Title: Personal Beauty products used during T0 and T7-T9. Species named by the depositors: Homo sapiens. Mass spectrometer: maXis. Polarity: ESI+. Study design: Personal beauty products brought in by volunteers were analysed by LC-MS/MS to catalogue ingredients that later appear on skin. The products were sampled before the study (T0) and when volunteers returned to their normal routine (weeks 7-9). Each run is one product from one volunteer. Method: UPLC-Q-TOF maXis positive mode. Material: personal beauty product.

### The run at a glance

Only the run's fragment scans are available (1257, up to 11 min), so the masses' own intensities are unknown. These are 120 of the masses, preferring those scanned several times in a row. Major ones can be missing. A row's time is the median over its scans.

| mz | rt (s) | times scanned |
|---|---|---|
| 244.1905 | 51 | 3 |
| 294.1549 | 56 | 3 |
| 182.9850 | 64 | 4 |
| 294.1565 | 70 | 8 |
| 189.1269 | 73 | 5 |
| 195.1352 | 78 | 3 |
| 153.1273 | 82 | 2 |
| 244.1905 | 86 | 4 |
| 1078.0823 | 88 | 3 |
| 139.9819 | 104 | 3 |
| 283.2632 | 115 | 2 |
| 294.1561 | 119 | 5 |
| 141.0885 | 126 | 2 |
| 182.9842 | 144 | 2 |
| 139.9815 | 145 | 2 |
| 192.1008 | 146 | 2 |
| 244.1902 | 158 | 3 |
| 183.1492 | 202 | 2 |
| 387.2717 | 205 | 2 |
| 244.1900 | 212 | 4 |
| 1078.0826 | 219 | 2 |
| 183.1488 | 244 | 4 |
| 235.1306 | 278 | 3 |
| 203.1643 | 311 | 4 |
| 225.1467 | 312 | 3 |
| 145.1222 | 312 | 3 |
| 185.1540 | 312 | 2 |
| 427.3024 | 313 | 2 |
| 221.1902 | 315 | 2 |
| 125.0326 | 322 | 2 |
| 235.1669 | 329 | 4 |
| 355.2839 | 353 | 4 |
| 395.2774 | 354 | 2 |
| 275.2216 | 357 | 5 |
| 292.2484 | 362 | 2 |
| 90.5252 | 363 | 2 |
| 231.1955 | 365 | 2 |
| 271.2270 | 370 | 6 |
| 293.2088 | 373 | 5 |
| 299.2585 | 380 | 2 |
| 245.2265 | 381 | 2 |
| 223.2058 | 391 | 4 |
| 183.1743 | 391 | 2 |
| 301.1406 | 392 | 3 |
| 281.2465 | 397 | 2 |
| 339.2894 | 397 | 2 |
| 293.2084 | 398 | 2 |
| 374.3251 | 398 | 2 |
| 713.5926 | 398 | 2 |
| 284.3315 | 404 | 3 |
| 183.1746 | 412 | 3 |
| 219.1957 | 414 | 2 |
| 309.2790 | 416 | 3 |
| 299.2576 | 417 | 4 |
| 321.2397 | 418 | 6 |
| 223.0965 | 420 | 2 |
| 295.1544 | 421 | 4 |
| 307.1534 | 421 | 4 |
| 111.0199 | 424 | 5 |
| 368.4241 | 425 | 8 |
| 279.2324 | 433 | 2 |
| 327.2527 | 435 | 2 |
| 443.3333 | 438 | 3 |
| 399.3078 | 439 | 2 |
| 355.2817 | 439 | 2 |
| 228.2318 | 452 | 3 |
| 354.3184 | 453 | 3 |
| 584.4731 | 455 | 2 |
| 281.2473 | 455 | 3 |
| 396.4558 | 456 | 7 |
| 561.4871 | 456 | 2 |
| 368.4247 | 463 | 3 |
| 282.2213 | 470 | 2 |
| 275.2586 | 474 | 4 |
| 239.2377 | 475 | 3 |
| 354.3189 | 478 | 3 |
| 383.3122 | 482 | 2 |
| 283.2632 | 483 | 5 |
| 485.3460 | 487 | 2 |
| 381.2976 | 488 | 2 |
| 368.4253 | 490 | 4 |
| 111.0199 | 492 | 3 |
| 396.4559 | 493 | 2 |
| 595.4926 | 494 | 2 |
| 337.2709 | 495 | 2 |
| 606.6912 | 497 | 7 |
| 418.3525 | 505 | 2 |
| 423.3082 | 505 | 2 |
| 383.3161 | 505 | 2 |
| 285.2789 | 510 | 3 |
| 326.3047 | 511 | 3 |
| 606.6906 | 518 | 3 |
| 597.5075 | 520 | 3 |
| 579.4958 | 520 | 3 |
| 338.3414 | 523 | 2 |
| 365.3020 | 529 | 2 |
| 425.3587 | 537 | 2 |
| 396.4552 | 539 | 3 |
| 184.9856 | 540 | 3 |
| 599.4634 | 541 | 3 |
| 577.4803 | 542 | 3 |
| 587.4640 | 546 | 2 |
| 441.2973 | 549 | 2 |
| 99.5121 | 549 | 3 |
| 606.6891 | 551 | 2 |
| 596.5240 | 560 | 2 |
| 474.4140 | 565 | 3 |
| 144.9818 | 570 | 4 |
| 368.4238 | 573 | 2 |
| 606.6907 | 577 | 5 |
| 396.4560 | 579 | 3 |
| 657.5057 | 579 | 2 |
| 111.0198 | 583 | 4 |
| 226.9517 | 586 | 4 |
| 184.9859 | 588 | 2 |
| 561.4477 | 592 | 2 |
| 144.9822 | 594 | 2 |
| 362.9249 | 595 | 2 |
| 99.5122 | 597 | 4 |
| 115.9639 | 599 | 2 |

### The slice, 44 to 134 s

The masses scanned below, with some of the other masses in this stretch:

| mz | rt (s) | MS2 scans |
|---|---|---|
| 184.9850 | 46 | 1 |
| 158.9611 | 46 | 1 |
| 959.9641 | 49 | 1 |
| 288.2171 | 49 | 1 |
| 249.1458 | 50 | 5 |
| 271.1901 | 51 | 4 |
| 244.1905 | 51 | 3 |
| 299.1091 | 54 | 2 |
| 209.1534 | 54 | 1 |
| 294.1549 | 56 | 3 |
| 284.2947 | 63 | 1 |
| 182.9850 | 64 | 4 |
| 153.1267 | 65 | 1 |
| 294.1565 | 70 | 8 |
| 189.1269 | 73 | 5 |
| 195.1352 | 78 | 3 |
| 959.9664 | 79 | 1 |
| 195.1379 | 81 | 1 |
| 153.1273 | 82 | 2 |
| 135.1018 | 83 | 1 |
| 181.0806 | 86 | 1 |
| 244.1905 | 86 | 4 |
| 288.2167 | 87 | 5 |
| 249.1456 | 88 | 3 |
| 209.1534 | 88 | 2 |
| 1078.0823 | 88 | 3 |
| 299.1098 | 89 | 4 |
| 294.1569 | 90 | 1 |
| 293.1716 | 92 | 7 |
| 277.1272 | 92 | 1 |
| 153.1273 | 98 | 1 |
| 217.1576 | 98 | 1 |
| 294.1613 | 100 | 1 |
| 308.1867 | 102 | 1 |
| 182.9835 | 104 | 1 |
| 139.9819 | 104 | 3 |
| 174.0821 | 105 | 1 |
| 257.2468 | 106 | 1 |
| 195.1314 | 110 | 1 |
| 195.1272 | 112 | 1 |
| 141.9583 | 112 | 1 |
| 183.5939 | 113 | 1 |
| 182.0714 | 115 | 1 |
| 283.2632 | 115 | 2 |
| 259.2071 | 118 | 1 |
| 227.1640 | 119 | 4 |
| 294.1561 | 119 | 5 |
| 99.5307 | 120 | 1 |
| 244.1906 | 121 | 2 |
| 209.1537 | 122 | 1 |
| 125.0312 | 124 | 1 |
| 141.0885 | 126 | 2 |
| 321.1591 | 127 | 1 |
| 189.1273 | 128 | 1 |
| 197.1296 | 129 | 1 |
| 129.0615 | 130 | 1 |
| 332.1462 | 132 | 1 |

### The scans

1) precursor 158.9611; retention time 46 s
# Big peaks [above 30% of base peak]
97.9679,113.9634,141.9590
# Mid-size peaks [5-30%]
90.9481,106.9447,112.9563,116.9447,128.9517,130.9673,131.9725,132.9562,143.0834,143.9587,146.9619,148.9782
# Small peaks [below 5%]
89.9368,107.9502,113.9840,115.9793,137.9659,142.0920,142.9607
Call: Losses from the precursor: CH2O2 to 112.9563. Formula candidates: C3H5Cl2O3+, score 0.32. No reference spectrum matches.

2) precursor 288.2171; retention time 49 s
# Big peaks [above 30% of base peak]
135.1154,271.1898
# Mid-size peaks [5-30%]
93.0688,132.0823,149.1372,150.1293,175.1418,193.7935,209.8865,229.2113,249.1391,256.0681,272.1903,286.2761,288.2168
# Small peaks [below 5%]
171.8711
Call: Tentative composition C15H30NO4+. Some main peaks are unassigned, so the spectrum may be mixed.

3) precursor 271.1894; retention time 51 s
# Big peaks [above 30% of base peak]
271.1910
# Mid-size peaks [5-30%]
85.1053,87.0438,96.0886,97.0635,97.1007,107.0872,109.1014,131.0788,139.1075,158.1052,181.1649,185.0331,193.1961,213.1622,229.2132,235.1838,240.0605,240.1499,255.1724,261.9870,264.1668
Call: Small ions: 109.1014 C8H13+, 97.1007 C7H13+, 87.0438 C4H7O2+. No confident formula. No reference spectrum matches.

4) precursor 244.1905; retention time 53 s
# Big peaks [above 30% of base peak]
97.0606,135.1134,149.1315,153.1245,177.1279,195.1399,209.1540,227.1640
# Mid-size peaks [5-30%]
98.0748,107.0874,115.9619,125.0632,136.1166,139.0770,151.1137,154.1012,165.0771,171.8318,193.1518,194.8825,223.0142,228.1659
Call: Ion formula C13H26NO3+; adduct and structure open. Some main peaks are unassigned, so the spectrum may be mixed.

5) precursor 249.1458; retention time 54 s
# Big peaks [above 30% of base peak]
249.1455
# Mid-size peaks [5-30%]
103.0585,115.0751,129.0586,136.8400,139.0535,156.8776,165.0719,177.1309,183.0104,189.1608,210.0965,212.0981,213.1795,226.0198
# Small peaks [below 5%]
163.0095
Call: Ion formula C13H22NaO3+; adduct and structure open. This ion alone may not settle the call.

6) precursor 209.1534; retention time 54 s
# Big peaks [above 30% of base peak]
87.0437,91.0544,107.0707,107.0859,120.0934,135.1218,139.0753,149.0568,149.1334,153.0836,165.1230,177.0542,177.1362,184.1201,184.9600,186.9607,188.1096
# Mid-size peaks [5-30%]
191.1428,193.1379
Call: Ion formula C13H21O2+; adduct and structure open. This scan alone may not settle the call. Some main peaks are unassigned, so the spectrum may be mixed.

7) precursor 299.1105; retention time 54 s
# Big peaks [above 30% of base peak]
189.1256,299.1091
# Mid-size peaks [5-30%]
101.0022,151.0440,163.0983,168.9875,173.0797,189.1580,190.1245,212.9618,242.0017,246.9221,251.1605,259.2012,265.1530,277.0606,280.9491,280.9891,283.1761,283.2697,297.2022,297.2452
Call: Ion formula C12H20NaO7+; adduct and structure open. This ion alone may not settle the call. Some main peaks are unassigned, so the spectrum may be mixed.

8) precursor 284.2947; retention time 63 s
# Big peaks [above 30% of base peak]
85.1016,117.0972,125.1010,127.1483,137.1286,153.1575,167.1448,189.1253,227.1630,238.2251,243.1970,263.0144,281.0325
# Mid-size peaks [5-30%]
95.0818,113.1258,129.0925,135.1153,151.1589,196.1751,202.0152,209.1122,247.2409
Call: Ion formula C18H38NO+; adduct and structure open. Some main peaks are unassigned, so the spectrum may be mixed.

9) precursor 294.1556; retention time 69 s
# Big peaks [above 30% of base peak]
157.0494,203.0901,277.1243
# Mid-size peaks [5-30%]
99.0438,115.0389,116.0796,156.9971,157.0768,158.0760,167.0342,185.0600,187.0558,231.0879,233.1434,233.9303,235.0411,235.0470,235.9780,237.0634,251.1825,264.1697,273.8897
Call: Ion formula C12H24NO7+; adduct and structure open. This scan alone may not settle the call. Some main peaks are unassigned, so the spectrum may be mixed.

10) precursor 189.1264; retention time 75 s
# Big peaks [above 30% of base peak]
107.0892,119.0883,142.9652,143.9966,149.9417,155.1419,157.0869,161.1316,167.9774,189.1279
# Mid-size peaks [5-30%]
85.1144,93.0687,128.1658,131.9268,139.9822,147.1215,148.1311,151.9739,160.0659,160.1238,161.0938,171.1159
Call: Tentative composition C13H17O+. This spectrum alone may not be enough to confirm it. Some main peaks are unassigned, so the spectrum may be mixed.

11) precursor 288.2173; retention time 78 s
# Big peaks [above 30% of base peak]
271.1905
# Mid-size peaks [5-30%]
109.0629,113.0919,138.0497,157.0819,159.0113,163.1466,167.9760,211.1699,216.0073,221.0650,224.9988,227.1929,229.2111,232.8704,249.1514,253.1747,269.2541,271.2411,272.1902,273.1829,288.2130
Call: Ion formula C15H30NO4+; adduct and structure open. Estimated probability 0.91.
Possible structures for C15H26O4 [M+NH4]+ (probability): Ethylene brassylate, O=C1CCCCCCCCCCCC(=O)OCCO1, p=0.39; none of these, p=0.61
Assigned peaks: 271.1905 = C15H27O4+; 211.1699 = C13H23O2+; 163.1466 = C12H19+

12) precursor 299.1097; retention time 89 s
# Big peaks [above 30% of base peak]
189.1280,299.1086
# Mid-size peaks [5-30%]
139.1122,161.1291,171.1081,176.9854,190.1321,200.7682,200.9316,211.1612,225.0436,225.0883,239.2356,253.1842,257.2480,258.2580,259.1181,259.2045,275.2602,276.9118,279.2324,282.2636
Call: Tentative composition C12H20NaO7+. This ion alone may not settle the call. Some main peaks are unassigned, so the spectrum may be mixed.

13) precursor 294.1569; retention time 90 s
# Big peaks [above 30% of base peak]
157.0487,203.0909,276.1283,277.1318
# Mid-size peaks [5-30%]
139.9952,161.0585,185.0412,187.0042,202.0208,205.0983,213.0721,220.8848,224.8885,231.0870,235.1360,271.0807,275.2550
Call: Tentative composition C12H24NO7+. This scan alone may not settle the call.

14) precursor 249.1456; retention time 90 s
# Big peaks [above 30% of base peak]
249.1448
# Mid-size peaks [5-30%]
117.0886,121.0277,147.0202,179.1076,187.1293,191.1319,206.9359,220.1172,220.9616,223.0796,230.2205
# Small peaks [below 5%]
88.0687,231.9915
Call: Tentative composition C13H22NaO3+. This ion alone may not settle the call.

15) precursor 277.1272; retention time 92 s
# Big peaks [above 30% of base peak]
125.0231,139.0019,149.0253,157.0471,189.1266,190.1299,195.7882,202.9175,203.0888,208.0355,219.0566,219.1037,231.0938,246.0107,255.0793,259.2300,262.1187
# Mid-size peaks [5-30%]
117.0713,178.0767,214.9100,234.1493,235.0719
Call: Tentative composition C12H21O7+. Some main peaks are unassigned, so the spectrum may be mixed.

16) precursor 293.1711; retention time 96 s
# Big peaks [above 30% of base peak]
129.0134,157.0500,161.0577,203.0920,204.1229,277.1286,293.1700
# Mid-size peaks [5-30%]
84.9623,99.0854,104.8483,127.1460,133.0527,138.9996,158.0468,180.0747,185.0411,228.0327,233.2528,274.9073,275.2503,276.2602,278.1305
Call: Tentative composition C15H26NaO4+. This ion alone may not settle the call. Some main peaks are unassigned, so the spectrum may be mixed.

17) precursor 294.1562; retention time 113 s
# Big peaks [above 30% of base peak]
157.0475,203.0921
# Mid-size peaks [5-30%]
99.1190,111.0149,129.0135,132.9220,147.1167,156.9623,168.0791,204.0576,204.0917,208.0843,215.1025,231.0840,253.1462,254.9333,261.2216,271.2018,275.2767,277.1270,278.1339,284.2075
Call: Losses from the precursor: C3H9NO2 to 203.0921. Small ions: 147.1167 C11H15+. No confident formula. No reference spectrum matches.

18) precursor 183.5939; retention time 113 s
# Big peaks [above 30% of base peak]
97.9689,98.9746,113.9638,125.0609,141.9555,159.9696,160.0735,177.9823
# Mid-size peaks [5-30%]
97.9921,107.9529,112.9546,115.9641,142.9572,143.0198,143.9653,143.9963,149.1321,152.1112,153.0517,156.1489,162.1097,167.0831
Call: No confident formula. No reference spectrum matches.

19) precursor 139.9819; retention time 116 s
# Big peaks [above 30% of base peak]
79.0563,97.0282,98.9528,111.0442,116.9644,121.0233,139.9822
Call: Reads as inorganic or metal-containing ion. This scan alone may not settle the call. Estimated probability 0.74.

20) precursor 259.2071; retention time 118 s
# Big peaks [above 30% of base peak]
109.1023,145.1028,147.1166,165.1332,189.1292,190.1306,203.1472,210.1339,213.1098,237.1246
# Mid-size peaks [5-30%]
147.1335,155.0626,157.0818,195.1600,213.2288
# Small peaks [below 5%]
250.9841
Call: Tentative composition C18H27O+. This scan alone may not settle the call. Some main peaks are unassigned, so the spectrum may be mixed.

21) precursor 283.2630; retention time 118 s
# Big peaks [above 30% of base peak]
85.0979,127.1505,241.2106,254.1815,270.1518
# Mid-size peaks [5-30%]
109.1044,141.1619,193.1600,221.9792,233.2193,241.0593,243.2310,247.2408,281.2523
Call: Tentative composition C18H35O2+. Some main peaks are unassigned, so the spectrum may be mixed.

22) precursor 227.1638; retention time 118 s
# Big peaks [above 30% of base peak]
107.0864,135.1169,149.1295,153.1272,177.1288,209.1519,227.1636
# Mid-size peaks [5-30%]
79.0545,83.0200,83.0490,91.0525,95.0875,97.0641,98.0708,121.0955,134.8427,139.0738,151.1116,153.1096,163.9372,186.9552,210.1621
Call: Ion formula C13H23O3+; adduct and structure open. Estimated probability 1.00.
Assigned peaks: 227.1636 = C13H23O3+ (precursor); 209.1519 = C13H21O2+; 177.1288 = C12H17O+; 153.1272 = C10H17O+; 151.1116 = C10H15O+; 139.0738 = C8H11O2+; 135.1169 = C10H15+; 107.0864 = C8H11+; 97.0641 = C6H9O+; 83.0490 = C5H7O+; 79.0545 = C6H7+

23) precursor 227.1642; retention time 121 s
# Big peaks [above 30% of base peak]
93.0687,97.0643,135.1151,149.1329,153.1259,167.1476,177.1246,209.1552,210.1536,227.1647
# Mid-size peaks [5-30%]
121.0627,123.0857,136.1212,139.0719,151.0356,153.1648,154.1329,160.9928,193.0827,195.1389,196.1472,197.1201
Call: Ion formula C13H23O3+; adduct and structure open.

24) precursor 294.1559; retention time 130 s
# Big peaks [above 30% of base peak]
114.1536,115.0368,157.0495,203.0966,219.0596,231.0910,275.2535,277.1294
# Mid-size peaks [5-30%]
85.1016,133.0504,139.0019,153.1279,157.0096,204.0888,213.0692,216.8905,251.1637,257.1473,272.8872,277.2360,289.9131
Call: Tentatively Triethyl citrate, CCOC(=O)CC(O)(CC(=O)OCC)C(=O)OCC or a related isomer (C12H20O7, [M+NH4]+). Some main peaks are unassigned, so the spectrum may be mixed.

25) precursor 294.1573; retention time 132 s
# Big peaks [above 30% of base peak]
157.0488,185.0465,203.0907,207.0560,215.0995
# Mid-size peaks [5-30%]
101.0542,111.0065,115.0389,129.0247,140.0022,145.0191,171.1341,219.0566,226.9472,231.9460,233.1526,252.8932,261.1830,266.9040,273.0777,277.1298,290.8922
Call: Tentative composition C12H24NO7+. This scan alone may not settle the call. Some main peaks are unassigned, so the spectrum may be mixed.

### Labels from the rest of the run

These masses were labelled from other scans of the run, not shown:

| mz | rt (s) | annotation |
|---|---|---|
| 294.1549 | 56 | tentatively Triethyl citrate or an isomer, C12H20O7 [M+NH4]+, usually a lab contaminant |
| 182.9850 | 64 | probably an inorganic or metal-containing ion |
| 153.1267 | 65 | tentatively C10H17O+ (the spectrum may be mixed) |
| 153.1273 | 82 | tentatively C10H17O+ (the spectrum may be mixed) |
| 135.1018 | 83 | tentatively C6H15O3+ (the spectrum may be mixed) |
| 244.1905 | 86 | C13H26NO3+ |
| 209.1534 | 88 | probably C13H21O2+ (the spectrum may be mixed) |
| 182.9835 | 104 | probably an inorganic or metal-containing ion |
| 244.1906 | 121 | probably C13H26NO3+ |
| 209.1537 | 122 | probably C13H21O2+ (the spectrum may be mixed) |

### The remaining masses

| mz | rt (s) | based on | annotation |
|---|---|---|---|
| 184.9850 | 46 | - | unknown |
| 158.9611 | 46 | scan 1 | unknown |
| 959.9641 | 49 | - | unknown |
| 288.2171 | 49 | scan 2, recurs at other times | tentatively C15H30NO4+ (the spectrum may be mixed) (perhaps background, or a peak's tail) |
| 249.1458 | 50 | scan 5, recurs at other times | probably C13H22NaO3+ (perhaps background, or a peak's tail) |
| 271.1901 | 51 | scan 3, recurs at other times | unknown (perhaps background, or a peak's tail) |
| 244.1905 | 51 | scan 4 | probably C13H26NO3+ (the spectrum may be mixed) |
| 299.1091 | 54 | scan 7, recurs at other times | probably C12H20NaO7+ (the spectrum may be mixed) (perhaps background, or a peak's tail) |
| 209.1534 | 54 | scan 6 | probably C13H21O2+ (the spectrum may be mixed) |
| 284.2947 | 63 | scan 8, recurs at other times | probably C18H38NO+ (the spectrum may be mixed) (perhaps background, or a peak's tail) |
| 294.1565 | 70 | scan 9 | probably C12H24NO7+ (the spectrum may be mixed) |
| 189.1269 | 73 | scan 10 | tentatively C13H17O+ (the spectrum may be mixed) |
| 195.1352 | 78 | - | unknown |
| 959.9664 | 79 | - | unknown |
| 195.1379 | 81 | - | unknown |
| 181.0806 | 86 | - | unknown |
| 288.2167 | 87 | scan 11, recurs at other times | C15H30NO4+ (perhaps background, or a peak's tail) |
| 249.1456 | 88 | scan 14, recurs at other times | tentatively C13H22NaO3+ (perhaps background, or a peak's tail) |
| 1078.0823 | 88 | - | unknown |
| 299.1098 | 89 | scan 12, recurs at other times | tentatively C12H20NaO7+ (the spectrum may be mixed) (perhaps background, or a peak's tail) |
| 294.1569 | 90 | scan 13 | tentatively C12H24NO7+ |
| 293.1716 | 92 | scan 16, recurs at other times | tentatively C15H26NaO4+ (the spectrum may be mixed) (perhaps background, or a peak's tail) |
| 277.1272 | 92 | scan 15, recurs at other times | tentatively C12H21O7+ (the spectrum may be mixed) (perhaps background, or a peak's tail) |
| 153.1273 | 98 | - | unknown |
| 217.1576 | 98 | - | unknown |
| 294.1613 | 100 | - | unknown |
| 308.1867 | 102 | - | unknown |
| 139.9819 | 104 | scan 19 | probably an inorganic or metal-containing ion |
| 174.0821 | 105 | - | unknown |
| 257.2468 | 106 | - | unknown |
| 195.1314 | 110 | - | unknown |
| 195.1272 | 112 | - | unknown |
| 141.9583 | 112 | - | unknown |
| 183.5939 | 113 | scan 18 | unknown |
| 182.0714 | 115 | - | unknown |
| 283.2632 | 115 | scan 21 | tentatively C18H35O2+ (the spectrum may be mixed) |
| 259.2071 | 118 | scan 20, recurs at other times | tentatively C18H27O+ (the spectrum may be mixed) (perhaps background, or a peak's tail) |
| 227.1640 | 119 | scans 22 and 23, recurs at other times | C13H23O3+ (perhaps background, or a peak's tail) |
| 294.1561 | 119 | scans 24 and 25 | tentatively Triethyl citrate or an isomer, C12H20O7 [M+NH4]+ (the spectrum may be mixed), usually a lab contaminant |
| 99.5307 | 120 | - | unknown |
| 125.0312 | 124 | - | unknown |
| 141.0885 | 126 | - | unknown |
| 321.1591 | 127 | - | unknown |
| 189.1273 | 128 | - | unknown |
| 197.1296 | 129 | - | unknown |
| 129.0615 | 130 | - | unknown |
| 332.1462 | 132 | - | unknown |